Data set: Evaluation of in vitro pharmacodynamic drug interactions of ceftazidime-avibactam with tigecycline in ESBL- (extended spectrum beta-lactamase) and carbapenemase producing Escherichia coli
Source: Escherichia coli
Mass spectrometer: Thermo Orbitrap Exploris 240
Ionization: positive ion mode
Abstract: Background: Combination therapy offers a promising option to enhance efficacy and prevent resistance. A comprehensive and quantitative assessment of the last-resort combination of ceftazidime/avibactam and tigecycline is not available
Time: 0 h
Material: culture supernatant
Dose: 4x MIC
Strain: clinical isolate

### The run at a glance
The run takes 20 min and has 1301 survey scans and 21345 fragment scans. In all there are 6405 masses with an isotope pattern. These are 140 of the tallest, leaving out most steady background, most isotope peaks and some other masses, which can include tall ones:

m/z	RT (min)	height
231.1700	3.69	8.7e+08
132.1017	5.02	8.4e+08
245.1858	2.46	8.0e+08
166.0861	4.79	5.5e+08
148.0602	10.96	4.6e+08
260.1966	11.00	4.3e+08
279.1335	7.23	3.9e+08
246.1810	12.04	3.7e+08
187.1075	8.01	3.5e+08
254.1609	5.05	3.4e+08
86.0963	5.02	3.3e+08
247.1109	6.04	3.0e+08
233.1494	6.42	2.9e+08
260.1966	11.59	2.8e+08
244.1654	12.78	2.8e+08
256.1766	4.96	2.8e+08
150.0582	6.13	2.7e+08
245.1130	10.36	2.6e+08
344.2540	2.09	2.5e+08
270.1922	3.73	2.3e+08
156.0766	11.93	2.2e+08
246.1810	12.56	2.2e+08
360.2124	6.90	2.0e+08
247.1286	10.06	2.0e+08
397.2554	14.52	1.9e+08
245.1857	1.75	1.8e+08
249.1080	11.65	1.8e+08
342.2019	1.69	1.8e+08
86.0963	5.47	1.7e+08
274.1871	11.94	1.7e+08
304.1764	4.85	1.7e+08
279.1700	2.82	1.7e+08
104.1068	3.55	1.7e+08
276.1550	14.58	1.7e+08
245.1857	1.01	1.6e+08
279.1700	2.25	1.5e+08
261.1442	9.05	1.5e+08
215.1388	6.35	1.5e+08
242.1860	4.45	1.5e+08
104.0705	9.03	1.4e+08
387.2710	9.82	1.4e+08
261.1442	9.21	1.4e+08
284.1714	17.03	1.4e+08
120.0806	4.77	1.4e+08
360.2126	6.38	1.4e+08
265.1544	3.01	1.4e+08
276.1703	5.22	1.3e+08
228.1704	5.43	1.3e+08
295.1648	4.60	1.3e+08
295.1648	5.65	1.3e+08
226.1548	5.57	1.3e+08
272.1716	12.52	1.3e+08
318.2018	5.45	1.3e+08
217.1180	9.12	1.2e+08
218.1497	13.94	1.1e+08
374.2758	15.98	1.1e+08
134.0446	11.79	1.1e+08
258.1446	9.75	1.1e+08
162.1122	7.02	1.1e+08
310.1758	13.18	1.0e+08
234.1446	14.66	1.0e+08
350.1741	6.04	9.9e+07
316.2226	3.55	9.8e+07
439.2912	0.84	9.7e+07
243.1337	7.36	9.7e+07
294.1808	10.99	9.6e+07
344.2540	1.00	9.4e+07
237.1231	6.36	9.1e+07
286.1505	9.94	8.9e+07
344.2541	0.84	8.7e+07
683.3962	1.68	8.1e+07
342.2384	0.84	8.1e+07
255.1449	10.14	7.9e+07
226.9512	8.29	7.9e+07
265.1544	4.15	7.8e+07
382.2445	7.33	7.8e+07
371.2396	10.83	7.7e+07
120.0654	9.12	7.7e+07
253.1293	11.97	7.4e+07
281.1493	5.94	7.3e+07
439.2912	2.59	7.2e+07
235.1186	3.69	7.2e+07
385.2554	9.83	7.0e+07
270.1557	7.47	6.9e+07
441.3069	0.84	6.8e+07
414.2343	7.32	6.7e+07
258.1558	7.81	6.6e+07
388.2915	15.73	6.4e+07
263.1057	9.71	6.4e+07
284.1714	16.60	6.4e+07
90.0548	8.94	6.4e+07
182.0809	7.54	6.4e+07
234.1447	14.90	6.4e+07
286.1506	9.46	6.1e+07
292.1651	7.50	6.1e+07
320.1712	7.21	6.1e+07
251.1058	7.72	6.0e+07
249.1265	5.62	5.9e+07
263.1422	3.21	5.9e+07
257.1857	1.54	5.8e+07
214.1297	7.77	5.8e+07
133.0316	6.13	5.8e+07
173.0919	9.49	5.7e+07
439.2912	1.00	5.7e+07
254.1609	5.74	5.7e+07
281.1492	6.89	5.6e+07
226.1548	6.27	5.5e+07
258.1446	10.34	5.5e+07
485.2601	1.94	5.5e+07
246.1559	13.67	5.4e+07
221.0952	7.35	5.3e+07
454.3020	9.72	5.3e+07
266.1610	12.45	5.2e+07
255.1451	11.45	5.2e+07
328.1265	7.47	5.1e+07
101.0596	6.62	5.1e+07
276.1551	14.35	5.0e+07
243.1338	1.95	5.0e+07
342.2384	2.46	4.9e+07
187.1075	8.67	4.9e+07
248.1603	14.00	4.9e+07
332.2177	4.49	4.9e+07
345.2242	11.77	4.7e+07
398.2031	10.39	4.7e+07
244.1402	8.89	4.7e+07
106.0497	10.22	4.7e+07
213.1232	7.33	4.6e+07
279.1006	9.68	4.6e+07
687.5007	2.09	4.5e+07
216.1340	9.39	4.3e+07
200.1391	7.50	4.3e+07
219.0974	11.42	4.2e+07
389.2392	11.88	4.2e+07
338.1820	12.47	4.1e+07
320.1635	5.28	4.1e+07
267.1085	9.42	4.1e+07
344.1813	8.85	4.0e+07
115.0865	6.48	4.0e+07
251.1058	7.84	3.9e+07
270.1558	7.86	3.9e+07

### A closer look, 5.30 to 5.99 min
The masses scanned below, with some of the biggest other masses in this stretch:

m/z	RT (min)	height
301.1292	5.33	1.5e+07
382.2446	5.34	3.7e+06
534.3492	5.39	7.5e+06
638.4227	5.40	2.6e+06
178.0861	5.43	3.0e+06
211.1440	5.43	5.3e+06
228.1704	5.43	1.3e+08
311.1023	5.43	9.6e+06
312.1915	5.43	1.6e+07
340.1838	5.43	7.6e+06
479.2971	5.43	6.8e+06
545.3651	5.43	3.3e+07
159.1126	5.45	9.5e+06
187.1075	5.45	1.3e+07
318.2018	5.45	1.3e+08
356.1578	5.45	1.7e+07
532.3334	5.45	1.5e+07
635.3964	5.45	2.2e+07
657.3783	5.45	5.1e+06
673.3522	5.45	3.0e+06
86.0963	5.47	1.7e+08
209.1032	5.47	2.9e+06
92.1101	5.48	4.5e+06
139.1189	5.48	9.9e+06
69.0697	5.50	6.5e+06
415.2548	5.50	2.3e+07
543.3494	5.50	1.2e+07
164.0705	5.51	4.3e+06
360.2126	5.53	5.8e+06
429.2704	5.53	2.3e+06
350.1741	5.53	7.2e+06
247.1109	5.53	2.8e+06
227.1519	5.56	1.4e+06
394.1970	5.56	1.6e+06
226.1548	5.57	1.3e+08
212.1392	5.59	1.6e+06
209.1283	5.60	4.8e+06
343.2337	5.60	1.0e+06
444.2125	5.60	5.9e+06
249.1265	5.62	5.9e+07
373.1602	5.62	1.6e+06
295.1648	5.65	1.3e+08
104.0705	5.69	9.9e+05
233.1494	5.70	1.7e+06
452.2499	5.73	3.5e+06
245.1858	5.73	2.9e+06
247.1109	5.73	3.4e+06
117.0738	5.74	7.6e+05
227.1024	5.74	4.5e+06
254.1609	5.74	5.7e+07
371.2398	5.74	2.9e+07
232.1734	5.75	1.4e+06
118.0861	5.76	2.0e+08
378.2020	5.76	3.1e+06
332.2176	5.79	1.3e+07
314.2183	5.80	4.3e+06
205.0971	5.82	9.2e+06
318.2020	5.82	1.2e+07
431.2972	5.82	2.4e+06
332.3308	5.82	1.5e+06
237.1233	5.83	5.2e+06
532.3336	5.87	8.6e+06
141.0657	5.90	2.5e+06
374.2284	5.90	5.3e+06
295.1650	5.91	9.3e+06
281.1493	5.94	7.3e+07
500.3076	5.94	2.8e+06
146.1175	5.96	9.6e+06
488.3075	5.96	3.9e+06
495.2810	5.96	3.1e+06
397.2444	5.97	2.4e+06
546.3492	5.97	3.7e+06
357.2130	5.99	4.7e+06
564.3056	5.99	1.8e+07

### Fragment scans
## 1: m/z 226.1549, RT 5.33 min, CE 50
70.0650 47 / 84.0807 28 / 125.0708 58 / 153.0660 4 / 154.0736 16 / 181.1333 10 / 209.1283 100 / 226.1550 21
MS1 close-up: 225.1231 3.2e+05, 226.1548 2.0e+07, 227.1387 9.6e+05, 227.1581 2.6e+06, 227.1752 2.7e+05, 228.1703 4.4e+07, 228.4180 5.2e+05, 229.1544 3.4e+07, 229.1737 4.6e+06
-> Likely formula C11H19N3O2 ([M+H]+, ion C11H20N3O2+). Class: Carboxylic acids and derivatives.
Fragment ions: 70.0650 = C4H8N+ (C7H12N2O2 lost) | 84.0807 = C5H10N+ (C6H10N2O2 lost) | 125.0708 = C6H9N2O+ (C5H11NO lost) | 153.0660 = C7H9N2O2+ (C4H11N lost) | 154.0736 = C7H10N2O2+• | 181.1333 = C10H17N2O+ (CH3NO lost) | 209.1283 = C11H17N2O2+ (NH3 lost) | 226.1550 = precursor

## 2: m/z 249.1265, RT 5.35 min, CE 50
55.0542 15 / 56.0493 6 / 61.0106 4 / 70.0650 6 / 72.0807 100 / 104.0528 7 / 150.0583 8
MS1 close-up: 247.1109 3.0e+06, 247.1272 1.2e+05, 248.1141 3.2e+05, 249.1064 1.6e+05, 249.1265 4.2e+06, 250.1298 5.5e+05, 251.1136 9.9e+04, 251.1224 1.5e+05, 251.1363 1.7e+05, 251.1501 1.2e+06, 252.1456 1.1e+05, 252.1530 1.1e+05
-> Level 2: C10H20N2O3S | [M+H]+ | CSCCC(NC(=O)C(N)C(C)C)C(=O)O.
Fragment ions: 55.0542 = C4H7+ (C6H14N2O3S lost) | 56.0493 = C3H6N+ (C7H15NO3S lost) | 70.0650 = C4H8N+ (C6H13NO3S lost) | 72.0807 = C4H10N+ valine immonium | 104.0528 = C4H10NS+ (C6H11NO3 lost) | 150.0583 = C5H12NO2S+ (piece *NC(CCSC)C(=O)O)

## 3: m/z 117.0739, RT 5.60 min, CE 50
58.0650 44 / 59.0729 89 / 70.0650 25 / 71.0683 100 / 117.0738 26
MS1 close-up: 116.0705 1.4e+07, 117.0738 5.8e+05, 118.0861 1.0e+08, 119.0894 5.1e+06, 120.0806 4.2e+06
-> Composition C5H10NO2+; not identified further. Class: Carboxylic acids and derivatives. The selected precursor is its M+1 isotope peak.

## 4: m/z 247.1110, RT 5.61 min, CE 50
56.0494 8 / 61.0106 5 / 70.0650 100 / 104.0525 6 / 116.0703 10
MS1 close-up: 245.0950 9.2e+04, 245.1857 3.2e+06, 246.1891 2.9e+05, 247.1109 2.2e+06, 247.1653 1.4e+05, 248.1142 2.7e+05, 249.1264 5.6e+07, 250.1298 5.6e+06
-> [M+H]+ of C10H18N2O3S; probably Methionylproline, CSCCC(N)C(=O)N1CCCC1C(=O)O or a near isomer. Class: Carboxylic acids and derivatives.
Fragment ions: 56.0494 = C3H6N+ (C7H13NO3S lost) | 61.0106 = C2H5S+ (C8H14N2O3 lost) | 70.0650 = C4H8N+ (C6H11NO3S lost) | 104.0525 = C4H10NS+ (C6H9NO3 lost) | 116.0703 = C5H10NO2+ (C5H9NOS lost)

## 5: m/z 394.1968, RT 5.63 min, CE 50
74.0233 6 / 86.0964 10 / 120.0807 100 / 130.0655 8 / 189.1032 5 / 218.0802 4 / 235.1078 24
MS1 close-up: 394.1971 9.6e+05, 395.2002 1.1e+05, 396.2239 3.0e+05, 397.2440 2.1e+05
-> Likely formula C19H27N3O6 ([M+H]+, ion C19H28N3O6+). Class: Polypeptides.
Fragment ions: 74.0233 = C2H4NO2+ | 86.0964 = C5H12N+ | 120.0807 = C8H10N+ | 130.0655 = C9H8N+ | 218.0802 = C12H12NO3+ (C7H16N2O3 lost) | 235.1078 = C12H15N2O3+ (C7H13NO3 lost)

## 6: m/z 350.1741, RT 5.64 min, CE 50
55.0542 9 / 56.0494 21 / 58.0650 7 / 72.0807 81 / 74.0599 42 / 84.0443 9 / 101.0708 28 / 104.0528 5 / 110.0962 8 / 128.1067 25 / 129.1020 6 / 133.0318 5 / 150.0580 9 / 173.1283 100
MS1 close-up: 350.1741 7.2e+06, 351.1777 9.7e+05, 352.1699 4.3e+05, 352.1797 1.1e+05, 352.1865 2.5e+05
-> Tentatively Thr-Val-Met, CSCCC(NC(=O)C(NC(=O)C(N)C(C)O)C(C)C)C(=O)O or a related isomer (C14H27N3O5S, [M+H]+). Class: Carboxylic acids and derivatives.
Fragment ions: 55.0542 = C4H7+ | 56.0494 = C3H6N+ | 58.0650 = C3H8N+ | 72.0807 = C4H10N+ | 74.0599 = C3H8NO+ | 84.0443 = C4H6NO+ | 101.0708 = C4H9N2O+ | 104.0528 = C4H10NS+ | 110.0962 = C7H12N+ | 128.1067 = C7H14NO+ | 129.1020 = C6H13N2O+ | 133.0318 = C5H9O2S+ | 150.0580 = C5H12NO2S+ | 173.1283 = C8H17N2O2+ (C6H11NO3S lost)

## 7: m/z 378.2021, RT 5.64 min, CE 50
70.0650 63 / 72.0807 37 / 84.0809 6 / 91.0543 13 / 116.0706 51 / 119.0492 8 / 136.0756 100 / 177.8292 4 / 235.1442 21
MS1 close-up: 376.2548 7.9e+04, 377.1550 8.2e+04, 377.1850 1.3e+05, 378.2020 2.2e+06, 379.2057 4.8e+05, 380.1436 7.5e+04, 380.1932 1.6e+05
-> Tentatively Val-Tyr-Pro, CC(C)C(N)C(=O)NC(Cc1ccc(O)cc1)C(=O)N1CCCC1C(=O)O or a related isomer (C19H27N3O5, [M+H]+).
Fragment ions: 70.0650 = C4H8N+ | 72.0807 = C4H10N+ | 84.0809 = C5H10N+ | 91.0543 = C7H7+ | 116.0706 = C5H10NO2+ | 119.0492 = C8H7O+ | 136.0756 = C8H10NO+ | 235.1442 = C13H19N2O2+ (C6H9NO3 lost)

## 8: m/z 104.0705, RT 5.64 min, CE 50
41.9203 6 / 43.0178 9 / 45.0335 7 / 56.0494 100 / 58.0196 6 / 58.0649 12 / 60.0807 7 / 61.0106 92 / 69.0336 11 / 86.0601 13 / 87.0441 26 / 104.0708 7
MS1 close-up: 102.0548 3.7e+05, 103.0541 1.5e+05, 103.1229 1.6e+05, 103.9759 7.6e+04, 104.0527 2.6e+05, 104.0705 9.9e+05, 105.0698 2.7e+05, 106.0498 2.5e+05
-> Likely formula C4H9NO2 ([M+H]+, ion C4H10NO2+).
Fragment ions: 43.0178 = C2H3O+ (C2H7NO lost) | 45.0335 = C2H5O+ (C2H5NO lost) | 56.0494 = C3H6N+ (CH4O2 lost) | 58.0649 = C3H8N+ (CH2O2 lost) | 60.0807 = C3H10N+ (CO2 lost) | 69.0336 = C4H5O+ (H2O + NH3 lost) | 86.0601 = C4H8NO+ (H2O lost) | 87.0441 = C4H7O2+ (NH3 lost) | 104.0708 = precursor
Possible structures for C4H9NO2 [M+H]+ (probability): (3-aminooxetan-3-yl)methanol, NC1(CO)COC1 11% | none of these 89%

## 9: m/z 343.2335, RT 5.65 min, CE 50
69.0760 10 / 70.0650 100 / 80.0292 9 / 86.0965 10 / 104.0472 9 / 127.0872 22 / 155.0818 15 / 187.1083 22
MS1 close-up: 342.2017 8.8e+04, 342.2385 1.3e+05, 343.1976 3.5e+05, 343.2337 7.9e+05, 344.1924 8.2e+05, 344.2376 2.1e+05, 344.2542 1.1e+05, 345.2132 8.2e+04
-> Likely formula C16H30N4O4 ([M+H]+, ion C16H31N4O4+).
Fragment ions: 70.0650 = C4H8N+ | 86.0965 = C5H12N+ | 127.0872 = C6H11N2O+ | 155.0818 = C7H11N2O2+ (C9H20N2O2 lost) | 187.1083 = C8H15N2O3+ (C8H16N2O lost)

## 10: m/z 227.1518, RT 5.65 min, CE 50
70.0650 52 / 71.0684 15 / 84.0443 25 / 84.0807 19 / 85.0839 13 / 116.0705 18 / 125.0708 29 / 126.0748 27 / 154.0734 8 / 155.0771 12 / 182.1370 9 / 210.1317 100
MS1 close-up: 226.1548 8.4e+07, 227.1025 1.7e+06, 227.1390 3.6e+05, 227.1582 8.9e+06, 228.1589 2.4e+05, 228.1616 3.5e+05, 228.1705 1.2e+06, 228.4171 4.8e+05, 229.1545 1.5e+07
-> By mass alone: 125.0708 C6H9N2O+, 116.0705 C5H10NO2+, 84.0807 C5H10N+, 84.0443 C4H6NO+, 70.0650 C4H8N+. Possible markers: 84.0807 (lysine or pipecolate immonium), 84.0443 (glutamate or glutamine fragment), 70.0650 (proline immonium). No confident formula. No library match. The spectrum may be mixed.

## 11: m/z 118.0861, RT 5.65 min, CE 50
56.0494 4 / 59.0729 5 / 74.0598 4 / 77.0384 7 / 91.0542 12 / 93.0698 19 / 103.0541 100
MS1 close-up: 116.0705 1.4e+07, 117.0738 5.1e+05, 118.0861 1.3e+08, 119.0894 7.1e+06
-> Composition C5H12NO2+; not identified further. Much of the strong signal is not assigned to this ion.

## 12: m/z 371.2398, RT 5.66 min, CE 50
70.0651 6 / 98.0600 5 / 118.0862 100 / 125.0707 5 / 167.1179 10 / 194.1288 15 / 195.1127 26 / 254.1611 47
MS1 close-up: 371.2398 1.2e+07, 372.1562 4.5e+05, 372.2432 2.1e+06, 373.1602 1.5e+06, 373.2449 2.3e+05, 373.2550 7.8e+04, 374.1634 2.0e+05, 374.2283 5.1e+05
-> Ranked ion formulas (unconfirmed): C16H31N6O4+ 0.60. Top candidate: [M+H]+ of C16H30N6O4. If C16H31N6O4+: fragment formulas: 254.1611 C11H20N5O2+, 195.1127 C10H15N2O2+, 194.1288 C10H16N3O+, 167.1179 C9H15N2O+, 125.0707 C6H9N2O+, 118.0862 C5H12NO2+, 98.0600 C5H8NO+, 70.0651 C4H8N+. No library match.

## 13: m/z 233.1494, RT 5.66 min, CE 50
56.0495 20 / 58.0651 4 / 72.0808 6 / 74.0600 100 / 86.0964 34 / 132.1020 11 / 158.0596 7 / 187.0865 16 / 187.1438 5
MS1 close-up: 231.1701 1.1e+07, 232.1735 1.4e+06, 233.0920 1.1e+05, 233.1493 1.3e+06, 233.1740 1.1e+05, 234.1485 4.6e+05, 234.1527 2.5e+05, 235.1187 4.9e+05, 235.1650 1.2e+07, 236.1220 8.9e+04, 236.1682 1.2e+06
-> Likely formula C10H20N2O4 ([M+H]+, ion C10H21N2O4+). Class: Carboxylic acids and derivatives.
Fragment ions: 56.0495 = C3H6N+ (C7H15NO4 lost) | 58.0651 = C3H8N+ (C7H13NO4 lost) | 72.0808 = C4H10N+ (C6H11NO4 lost) | 74.0600 = C3H8NO+ (C7H13NO3 lost) | 86.0964 = C5H12N+ (C5H9NO4 lost) | 132.1020 = C6H14NO2+ (C4H7NO2 lost) | 187.1438 = C9H19N2O2+ (CH2O2 lost)

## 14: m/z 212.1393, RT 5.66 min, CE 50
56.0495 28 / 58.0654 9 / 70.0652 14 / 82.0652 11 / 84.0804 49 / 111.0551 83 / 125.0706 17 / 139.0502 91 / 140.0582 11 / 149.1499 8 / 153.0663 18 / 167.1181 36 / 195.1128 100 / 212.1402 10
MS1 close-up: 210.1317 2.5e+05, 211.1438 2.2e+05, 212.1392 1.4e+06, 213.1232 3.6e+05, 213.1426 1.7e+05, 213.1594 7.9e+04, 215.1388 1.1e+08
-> Likely formula C10H17N3O2 ([M+H]+, ion C10H18N3O2+).
Fragment ions: 56.0495 = C3H6N+ (C7H12N2O2 lost) | 58.0654 = C3H8N+ (C7H10N2O2 lost) | 70.0652 = C4H8N+ (C6H10N2O2 lost) | 82.0652 = C5H8N+ (C5H10N2O2 lost) | 84.0804 = C5H10N+ (C5H8N2O2 lost) | 111.0551 = C5H7N2O+ (C5H11NO lost) | 125.0706 = C6H9N2O+ (C4H9NO lost) | 139.0502 = C6H7N2O2+ (C4H11N lost) | 140.0582 = C6H8N2O2+• | 153.0663 = C7H9N2O2+ (C3H9N lost) | 167.1181 = C9H15N2O+ (CH3NO lost) | 195.1128 = C10H15N2O2+ (NH3 lost) | 212.1402 = precursor

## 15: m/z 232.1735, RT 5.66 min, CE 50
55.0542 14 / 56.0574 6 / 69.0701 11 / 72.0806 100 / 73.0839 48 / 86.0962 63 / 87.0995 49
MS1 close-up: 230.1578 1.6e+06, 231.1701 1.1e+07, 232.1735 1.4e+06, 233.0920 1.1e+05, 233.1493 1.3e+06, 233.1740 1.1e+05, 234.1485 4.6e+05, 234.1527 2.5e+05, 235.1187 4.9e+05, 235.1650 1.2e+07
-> Tentatively ValylIsoleucine, CCC(C)C(NC(=O)C(N)C(C)C)C(=O)O or a related isomer (C11H22N2O3, [M+H]+). Class: Carboxylic acids and derivatives. The selected precursor is its M+1 isotope peak.

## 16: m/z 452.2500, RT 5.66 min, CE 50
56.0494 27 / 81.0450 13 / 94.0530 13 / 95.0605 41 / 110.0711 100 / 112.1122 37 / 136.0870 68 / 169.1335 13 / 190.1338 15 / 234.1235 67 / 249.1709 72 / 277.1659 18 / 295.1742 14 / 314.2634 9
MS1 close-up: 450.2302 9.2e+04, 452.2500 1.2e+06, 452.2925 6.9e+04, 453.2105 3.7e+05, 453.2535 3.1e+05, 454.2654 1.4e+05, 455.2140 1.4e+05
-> Ion formula probably C21H34N5O6+. This scan alone may not settle the call.
Fragment ions: 56.0494 = C3H6N+ | 81.0450 = C4H5N2+ | 94.0530 = C5H6N2+• | 95.0605 = C5H7N2+ | 110.0711 = C5H8N3+ | 112.1122 = C7H14N+ | 136.0870 = C7H10N3+ | 169.1335 = C9H17N2O+ | 190.1338 = C11H16N3+ | 234.1235 = C12H16N3O2+ | 249.1709 = C13H21N4O+ | 277.1659 = C14H21N4O2+ (C7H13NO4 lost)

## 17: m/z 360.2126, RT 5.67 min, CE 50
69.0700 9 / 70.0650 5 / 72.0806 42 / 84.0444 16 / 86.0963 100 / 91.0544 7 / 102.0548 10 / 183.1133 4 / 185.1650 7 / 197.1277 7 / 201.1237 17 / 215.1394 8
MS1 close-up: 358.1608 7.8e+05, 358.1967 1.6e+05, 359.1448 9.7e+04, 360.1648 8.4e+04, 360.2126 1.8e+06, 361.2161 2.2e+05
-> Tentatively Glu-Val-Leu, CC(C)CC(NC(=O)C(NC(=O)C(N)CCC(=O)O)C(C)C)C(=O)O or a related isomer (C16H29N3O6, [M+H]+). Class: Polypeptides.
Fragment ions: 69.0700 = C5H9+ | 70.0650 = C4H8N+ | 72.0806 = C4H10N+ | 84.0444 = C4H6NO+ | 86.0963 = C5H12N+ | 91.0544 = C7H7+ | 102.0548 = C4H8NO2+ | 183.1133 = C9H15N2O2+ (C7H15NO4 lost) | 185.1650 = C10H21N2O+ (C6H9NO5 lost) | 197.1277 = C10H17N2O2+ (C6H13NO4 lost) | 201.1237 = C9H17N2O3+ (C7H13NO3 lost) | 215.1394 = C10H19N2O3+ (C6H11NO3 lost)

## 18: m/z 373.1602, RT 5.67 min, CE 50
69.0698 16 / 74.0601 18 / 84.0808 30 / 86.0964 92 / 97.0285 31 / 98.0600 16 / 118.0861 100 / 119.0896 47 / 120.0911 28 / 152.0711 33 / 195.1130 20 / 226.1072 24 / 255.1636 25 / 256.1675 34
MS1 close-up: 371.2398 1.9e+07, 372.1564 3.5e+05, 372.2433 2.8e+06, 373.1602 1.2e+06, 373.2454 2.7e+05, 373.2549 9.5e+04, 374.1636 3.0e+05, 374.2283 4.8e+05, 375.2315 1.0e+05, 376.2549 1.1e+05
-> By mass alone: 118.0861 C5H12NO2+, 98.0600 C5H8NO+, 97.0285 C5H5O2+, 86.0964 C5H12N+, 84.0808 C5H10N+, 74.0601 C3H8NO+, 69.0698 C5H9+. Possible markers: 86.0964 (leucine or isoleucine immonium), 84.0808 (lysine or pipecolate immonium). No confident formula. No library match.

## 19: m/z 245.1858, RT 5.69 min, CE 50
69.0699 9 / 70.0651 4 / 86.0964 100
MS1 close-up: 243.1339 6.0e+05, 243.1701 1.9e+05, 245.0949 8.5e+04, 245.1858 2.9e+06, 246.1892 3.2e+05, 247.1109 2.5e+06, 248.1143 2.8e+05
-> Tentatively H-Leu-Ile-OH, CCC(C)C(NC(=O)C(N)CC(C)C)C(=O)O or a related isomer (C12H24N2O3, [M+H]+). Class: Carboxylic acids and derivatives.
Fragment ions: 69.0699 = C5H9+ (C7H16N2O3 lost) | 70.0651 = C4H8N+ (C8H17NO3 lost) | 86.0964 = C5H12N+ (C7H13NO3 lost)

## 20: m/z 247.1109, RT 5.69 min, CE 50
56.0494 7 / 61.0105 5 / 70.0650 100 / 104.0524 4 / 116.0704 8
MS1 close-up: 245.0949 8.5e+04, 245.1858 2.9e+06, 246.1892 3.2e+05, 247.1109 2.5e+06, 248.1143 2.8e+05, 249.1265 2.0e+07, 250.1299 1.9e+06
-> [M+H]+ of C10H18N2O3S; probably Methionylproline, CSCCC(N)C(=O)N1CCCC1C(=O)O or a near isomer. Class: Carboxylic acids and derivatives.
Fragment ions: 56.0494 = C3H6N+ (C7H13NO3S lost) | 61.0105 = C2H5S+ (C8H14N2O3 lost) | 70.0650 = C4H8N+ (C6H11NO3S lost) | 104.0524 = C4H10NS+ (C6H9NO3 lost) | 116.0704 = C5H10NO2+ (C5H9NOS lost)

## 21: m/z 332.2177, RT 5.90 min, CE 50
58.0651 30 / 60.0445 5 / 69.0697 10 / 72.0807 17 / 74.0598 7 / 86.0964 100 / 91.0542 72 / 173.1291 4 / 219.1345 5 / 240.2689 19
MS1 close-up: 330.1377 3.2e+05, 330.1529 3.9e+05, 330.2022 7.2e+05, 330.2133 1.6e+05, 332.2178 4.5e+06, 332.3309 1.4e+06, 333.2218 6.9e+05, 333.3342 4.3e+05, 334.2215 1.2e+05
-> Likely formula C15H29N3O5 ([M+H]+, ion C15H30N3O5+).
Fragment ions: 58.0651 = C3H8N+ | 60.0445 = C2H6NO+ | 69.0697 = C5H9+ | 72.0807 = C4H10N+ | 74.0598 = C3H8NO+ | 86.0964 = C5H12N+ | 91.0542 = C7H7+ | 173.1291 = C8H17N2O2+ (C7H13NO3 lost) | 219.1345 = C9H19N2O4+ (C6H11NO lost)
Possible structures for C15H29N3O5 [M+H]+ (probability): Ile-Thr-Val, CCC(C)C(N)C(=O)NC(C(=O)NC(C(=O)O)C(C)C)C(C)O 50% | Leu-Thr-Val, CC(C)CC(N)C(=O)NC(C(=O)NC(C(=O)O)C(C)C)C(C)O 8% | none of these 42%

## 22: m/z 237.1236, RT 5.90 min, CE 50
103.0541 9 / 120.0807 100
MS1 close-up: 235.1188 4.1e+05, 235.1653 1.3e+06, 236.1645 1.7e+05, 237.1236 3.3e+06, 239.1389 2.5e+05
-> Likely formula C12H16N2O3 ([M+H]+, ion C12H17N2O3+). Class: Carboxylic acids and derivatives.
Fragment ions: 103.0541 = C8H7+ (C4H10N2O3 lost) | 120.0807 = C8H10N+ (C4H7NO3 lost)
Possible structures for C12H16N2O3 [M+H]+ (probability): 2-(ethylcarbamoylamino)-3-phenylpropanoic acid, CCNC(=O)NC(Cc1ccccc1)C(=O)O 14% | Ala-phe, CC(N)C(=O)NC(Cc1ccccc1)C(=O)O 11% | beta-Ala-Phe, NCCC(=O)NC(Cc1ccccc1)C(=O)O 5% | none of these 70%

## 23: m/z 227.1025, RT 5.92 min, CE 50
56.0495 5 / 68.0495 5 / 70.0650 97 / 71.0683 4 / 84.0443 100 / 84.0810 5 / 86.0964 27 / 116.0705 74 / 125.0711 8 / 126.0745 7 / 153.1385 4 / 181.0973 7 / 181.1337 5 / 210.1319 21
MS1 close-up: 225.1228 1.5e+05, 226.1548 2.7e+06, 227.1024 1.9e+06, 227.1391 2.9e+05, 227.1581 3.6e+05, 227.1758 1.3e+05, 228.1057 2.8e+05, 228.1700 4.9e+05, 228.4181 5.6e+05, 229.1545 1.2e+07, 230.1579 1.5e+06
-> PyroGlu-Pro, C10H14N2O4, [M+H]+, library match (level 2). SMILES O=C1CCC(C(=O)N2CCCC2C(=O)O)N1. Class: Organic acids and derivatives > Carboxylic acids and derivatives.
Fragment ions: 56.0495 = C3H6N+ (C7H9NO4 lost) | 70.0650 = C4H8N+ pyrrolinium (proline/pyrrolidine immonium) | 84.0443 = C4H6NO+ (piece *C1CCC(=O)N1) | 84.0810 = C5H10N+ (C5H5NO4 lost) | 116.0705 = C5H10NO2+ (C5H5NO2 lost) | 125.0711 = C6H9N2O+ (C4H6O3 lost) | 181.0973 = C9H13N2O2+ (CH2O2 lost)

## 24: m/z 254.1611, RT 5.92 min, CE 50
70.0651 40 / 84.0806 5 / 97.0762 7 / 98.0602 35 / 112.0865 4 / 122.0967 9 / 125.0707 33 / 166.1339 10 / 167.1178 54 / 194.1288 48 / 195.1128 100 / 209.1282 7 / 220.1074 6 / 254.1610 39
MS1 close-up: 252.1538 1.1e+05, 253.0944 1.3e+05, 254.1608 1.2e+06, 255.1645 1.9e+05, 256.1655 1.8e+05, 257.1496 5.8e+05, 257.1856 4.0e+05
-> Tentatively Verpacamide A, NC(N)=NCCCC1NC(=O)C2CCCN2C1=O or a related isomer (C11H19N5O2, [M+H]+).
Fragment ions: 70.0651 = C4H8N+ (C7H12N4O2 lost) | 84.0806 = C5H10N+ (C6H10N4O2 lost) | 97.0762 = C5H9N2+ (C6H11N3O2 lost) | 98.0602 = C5H8NO+ (C6H12N4O lost) | 112.0865 = C5H10N3+ (C6H10N2O2 lost) | 122.0967 = C8H12N+ (C3H8N4O2 lost) | 125.0707 = C6H9N2O+ (C5H11N3O lost) | 166.1339 = C9H16N3+ (C2H4N2O2 lost) | 167.1178 = C9H15N2O+ (C2H5N3O lost) | 194.1288 = C10H16N3O+ (CH4N2O lost) | 195.1128 = C10H15N2O2+ (CH5N3 lost) | 254.1610 = precursor

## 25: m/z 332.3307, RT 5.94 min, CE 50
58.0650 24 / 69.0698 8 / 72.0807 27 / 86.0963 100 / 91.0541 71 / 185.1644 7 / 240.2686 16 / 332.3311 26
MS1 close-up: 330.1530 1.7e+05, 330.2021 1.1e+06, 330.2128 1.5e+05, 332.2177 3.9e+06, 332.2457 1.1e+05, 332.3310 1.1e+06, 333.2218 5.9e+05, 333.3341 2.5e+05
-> Likely formula C23H42N ([M]+, ion C23H42N+). Class: Benzene and substituted derivatives.
Fragment ions: 58.0650 = C3H8N+ | 69.0698 = C5H9+ | 72.0807 = C4H10N+ | 86.0963 = C5H12N+ | 91.0541 = C7H7+ | 240.2686 = C16H34N+ (C7H8 lost) | 332.3311 = precursor
Possible structures for C23H42N [M]+ (probability): benzyl-dodecyl-diethylazanium, CCCCCCCCCCCC[N+](CC)(CC)Cc1ccccc1 17% | Benzyl-dimethyl-tetradecylammonium, CCCCCCCCCCCCCC[N+](C)(C)Cc1ccccc1 7% | none of these 76%

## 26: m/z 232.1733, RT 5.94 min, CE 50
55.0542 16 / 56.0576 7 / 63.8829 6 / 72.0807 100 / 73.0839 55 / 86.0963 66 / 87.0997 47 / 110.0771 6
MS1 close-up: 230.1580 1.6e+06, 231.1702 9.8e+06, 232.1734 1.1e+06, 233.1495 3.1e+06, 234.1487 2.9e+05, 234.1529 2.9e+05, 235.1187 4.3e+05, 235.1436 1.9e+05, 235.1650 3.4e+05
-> Tentatively ValylIsoleucine, CCC(C)C(NC(=O)C(N)C(C)C)C(=O)O or a related isomer (C11H22N2O3, [M+H]+). Class: Carboxylic acids and derivatives. The selected precursor is its M+1 isotope peak.

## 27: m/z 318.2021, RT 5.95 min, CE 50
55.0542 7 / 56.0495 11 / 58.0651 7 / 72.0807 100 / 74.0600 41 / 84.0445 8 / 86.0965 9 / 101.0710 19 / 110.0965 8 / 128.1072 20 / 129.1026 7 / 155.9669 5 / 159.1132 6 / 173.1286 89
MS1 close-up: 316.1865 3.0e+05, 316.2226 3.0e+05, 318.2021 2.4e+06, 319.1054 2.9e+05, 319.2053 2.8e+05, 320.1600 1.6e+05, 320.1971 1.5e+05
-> Tentatively Thr-Val-Val, CC(C)C(NC(=O)C(NC(=O)C(N)C(C)O)C(C)C)C(=O)O or a related isomer (C14H27N3O5, [M+H]+). Class: Polypeptides.
Fragment ions: 55.0542 = C4H7+ | 56.0495 = C3H6N+ | 58.0651 = C3H8N+ | 72.0807 = C4H10N+ | 74.0600 = C3H8NO+ | 84.0445 = C4H6NO+ | 86.0965 = C5H12N+ | 101.0710 = C4H9N2O+ | 110.0965 = C7H12N+ | 128.1072 = C7H14NO+ (C7H14N2O4 lost) | 129.1026 = C6H13N2O+ (C8H15NO4 lost) | 159.1132 = C7H15N2O2+ (C7H13NO3 lost) | 173.1286 = C8H17N2O2+ (C6H11NO3 lost)

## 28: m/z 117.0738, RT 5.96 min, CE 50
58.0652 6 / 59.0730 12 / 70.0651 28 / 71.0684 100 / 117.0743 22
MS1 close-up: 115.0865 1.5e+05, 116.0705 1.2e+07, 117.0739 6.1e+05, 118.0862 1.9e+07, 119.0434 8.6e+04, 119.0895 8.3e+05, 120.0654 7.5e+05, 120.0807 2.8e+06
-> Composition C5H10NO2+; not identified further. The selected precursor is its M+1 isotope peak.

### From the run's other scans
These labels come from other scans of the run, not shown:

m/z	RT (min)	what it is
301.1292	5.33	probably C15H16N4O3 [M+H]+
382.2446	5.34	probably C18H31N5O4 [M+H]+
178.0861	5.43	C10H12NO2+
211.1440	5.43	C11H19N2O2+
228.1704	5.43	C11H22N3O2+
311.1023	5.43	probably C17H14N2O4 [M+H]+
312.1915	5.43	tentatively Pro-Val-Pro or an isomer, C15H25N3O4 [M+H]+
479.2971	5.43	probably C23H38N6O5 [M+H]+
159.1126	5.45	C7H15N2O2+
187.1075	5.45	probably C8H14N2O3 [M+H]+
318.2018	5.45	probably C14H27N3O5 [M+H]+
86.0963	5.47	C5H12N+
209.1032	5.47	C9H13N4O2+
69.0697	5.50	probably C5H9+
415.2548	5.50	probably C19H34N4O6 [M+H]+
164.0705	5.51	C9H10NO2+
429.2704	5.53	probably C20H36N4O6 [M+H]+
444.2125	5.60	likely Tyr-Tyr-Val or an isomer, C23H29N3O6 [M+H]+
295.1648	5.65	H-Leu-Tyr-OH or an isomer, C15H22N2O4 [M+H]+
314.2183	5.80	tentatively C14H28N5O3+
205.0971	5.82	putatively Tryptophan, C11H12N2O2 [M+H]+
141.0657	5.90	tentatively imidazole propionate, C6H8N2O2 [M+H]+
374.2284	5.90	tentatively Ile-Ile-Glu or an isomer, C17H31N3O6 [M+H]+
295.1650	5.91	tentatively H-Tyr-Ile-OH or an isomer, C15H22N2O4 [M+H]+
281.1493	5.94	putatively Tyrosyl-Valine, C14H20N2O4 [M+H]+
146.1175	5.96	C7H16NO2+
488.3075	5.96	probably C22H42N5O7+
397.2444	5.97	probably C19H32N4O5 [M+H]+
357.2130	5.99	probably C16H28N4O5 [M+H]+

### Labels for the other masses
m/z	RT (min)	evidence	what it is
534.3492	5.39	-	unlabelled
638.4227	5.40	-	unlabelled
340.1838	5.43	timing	probably [M+Na]+ of the molecule that gives 318.2018 (C14H27N3O5)
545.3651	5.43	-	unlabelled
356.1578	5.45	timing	probably [M+K]+ of the molecule that gives 318.2018 (C14H27N3O5)
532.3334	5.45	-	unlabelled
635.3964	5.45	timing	probably [2M+H]+ of the molecule that gives 318.2018 (C14H27N3O5)
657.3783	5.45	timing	probably [2M+Na]+ of the molecule that gives 318.2018 (C14H27N3O5)
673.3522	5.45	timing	probably [2M+K]+ of the molecule that gives 318.2018 (C14H27N3O5)
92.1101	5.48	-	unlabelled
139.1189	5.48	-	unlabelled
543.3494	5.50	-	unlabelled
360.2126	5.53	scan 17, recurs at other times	tentatively Glu-Val-Leu or an isomer, C16H29N3O6 [M+H]+ (perhaps background, or a peak's tail)
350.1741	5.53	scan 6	tentatively Thr-Val-Met or an isomer, C14H27N3O5S [M+H]+
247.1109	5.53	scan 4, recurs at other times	likely Methionylproline or an isomer, C10H18N2O3S [M+H]+ (perhaps background, or a peak's tail)
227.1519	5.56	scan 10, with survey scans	probably an isotope peak of 226.1548
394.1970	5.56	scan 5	probably C19H27N3O6 [M+H]+
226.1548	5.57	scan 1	probably C11H19N3O2 [M+H]+
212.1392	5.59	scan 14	probably C10H17N3O2 [M+H]+
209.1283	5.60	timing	probably [M+H-NH3]+ of the molecule that gives 226.1548 (C11H19N3O2)
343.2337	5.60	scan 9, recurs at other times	probably C16H30N4O4 [M+H]+ (perhaps background, or a peak's tail)
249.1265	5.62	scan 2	putatively CSCCC(NC(=O)C(N)C(C)C)C(=O)O, C10H20N2O3S [M+H]+
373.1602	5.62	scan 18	unlabelled
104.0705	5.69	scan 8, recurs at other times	probably C4H9NO2 [M+H]+ (perhaps background, or a peak's tail)
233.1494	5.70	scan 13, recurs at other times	probably C10H20N2O4 [M+H]+ (perhaps background, or a peak's tail)
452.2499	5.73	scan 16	tentatively C21H34N5O6+
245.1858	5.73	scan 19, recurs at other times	tentatively H-Leu-Ile-OH or an isomer, C12H24N2O3 [M+H]+ (perhaps background, or a peak's tail)
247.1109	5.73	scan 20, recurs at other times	likely Methionylproline or an isomer, C10H18N2O3S [M+H]+ (perhaps background, or a peak's tail)
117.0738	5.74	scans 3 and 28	perhaps an isotope peak of C5H10NO2+
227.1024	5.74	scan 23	putatively PyroGlu-Pro, C10H14N2O4 [M+H]+
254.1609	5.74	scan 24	tentatively Verpacamide A or an isomer, C11H19N5O2 [M+H]+
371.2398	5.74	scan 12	unlabelled
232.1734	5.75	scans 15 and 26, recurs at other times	perhaps an isotope peak of C11H23N2O3+ (perhaps background, or a peak's tail)
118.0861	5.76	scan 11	probably C5H12NO2+ (the spectrum may be mixed)
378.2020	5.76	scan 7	tentatively Val-Tyr-Pro or an isomer, C19H27N3O5 [M+H]+
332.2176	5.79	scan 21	probably C15H29N3O5 [M+H]+
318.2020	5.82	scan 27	tentatively Thr-Val-Val or an isomer, C14H27N3O5 [M+H]+
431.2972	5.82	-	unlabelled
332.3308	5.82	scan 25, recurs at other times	probably C23H42N [M]+ (perhaps background, or a peak's tail)
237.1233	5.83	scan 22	probably C12H16N2O3 [M+H]+
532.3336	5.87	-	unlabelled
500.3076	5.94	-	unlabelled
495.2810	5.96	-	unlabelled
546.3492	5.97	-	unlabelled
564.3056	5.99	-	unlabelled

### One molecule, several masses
- At 5.45 min, 6 masses probably come from one molecule, C14H27N3O5: 318.2018 [M+H]+, 340.1838 [M+Na]+, 356.1578 [M+K]+, 635.3964 [2M+H]+, 657.3783 [2M+Na]+ and 673.3522 [2M+K]+.
- At 5.57 min, 2 masses probably come from one molecule, C11H19N3O2: 226.1548 [M+H]+ and 209.1283 [M+H-NH3]+.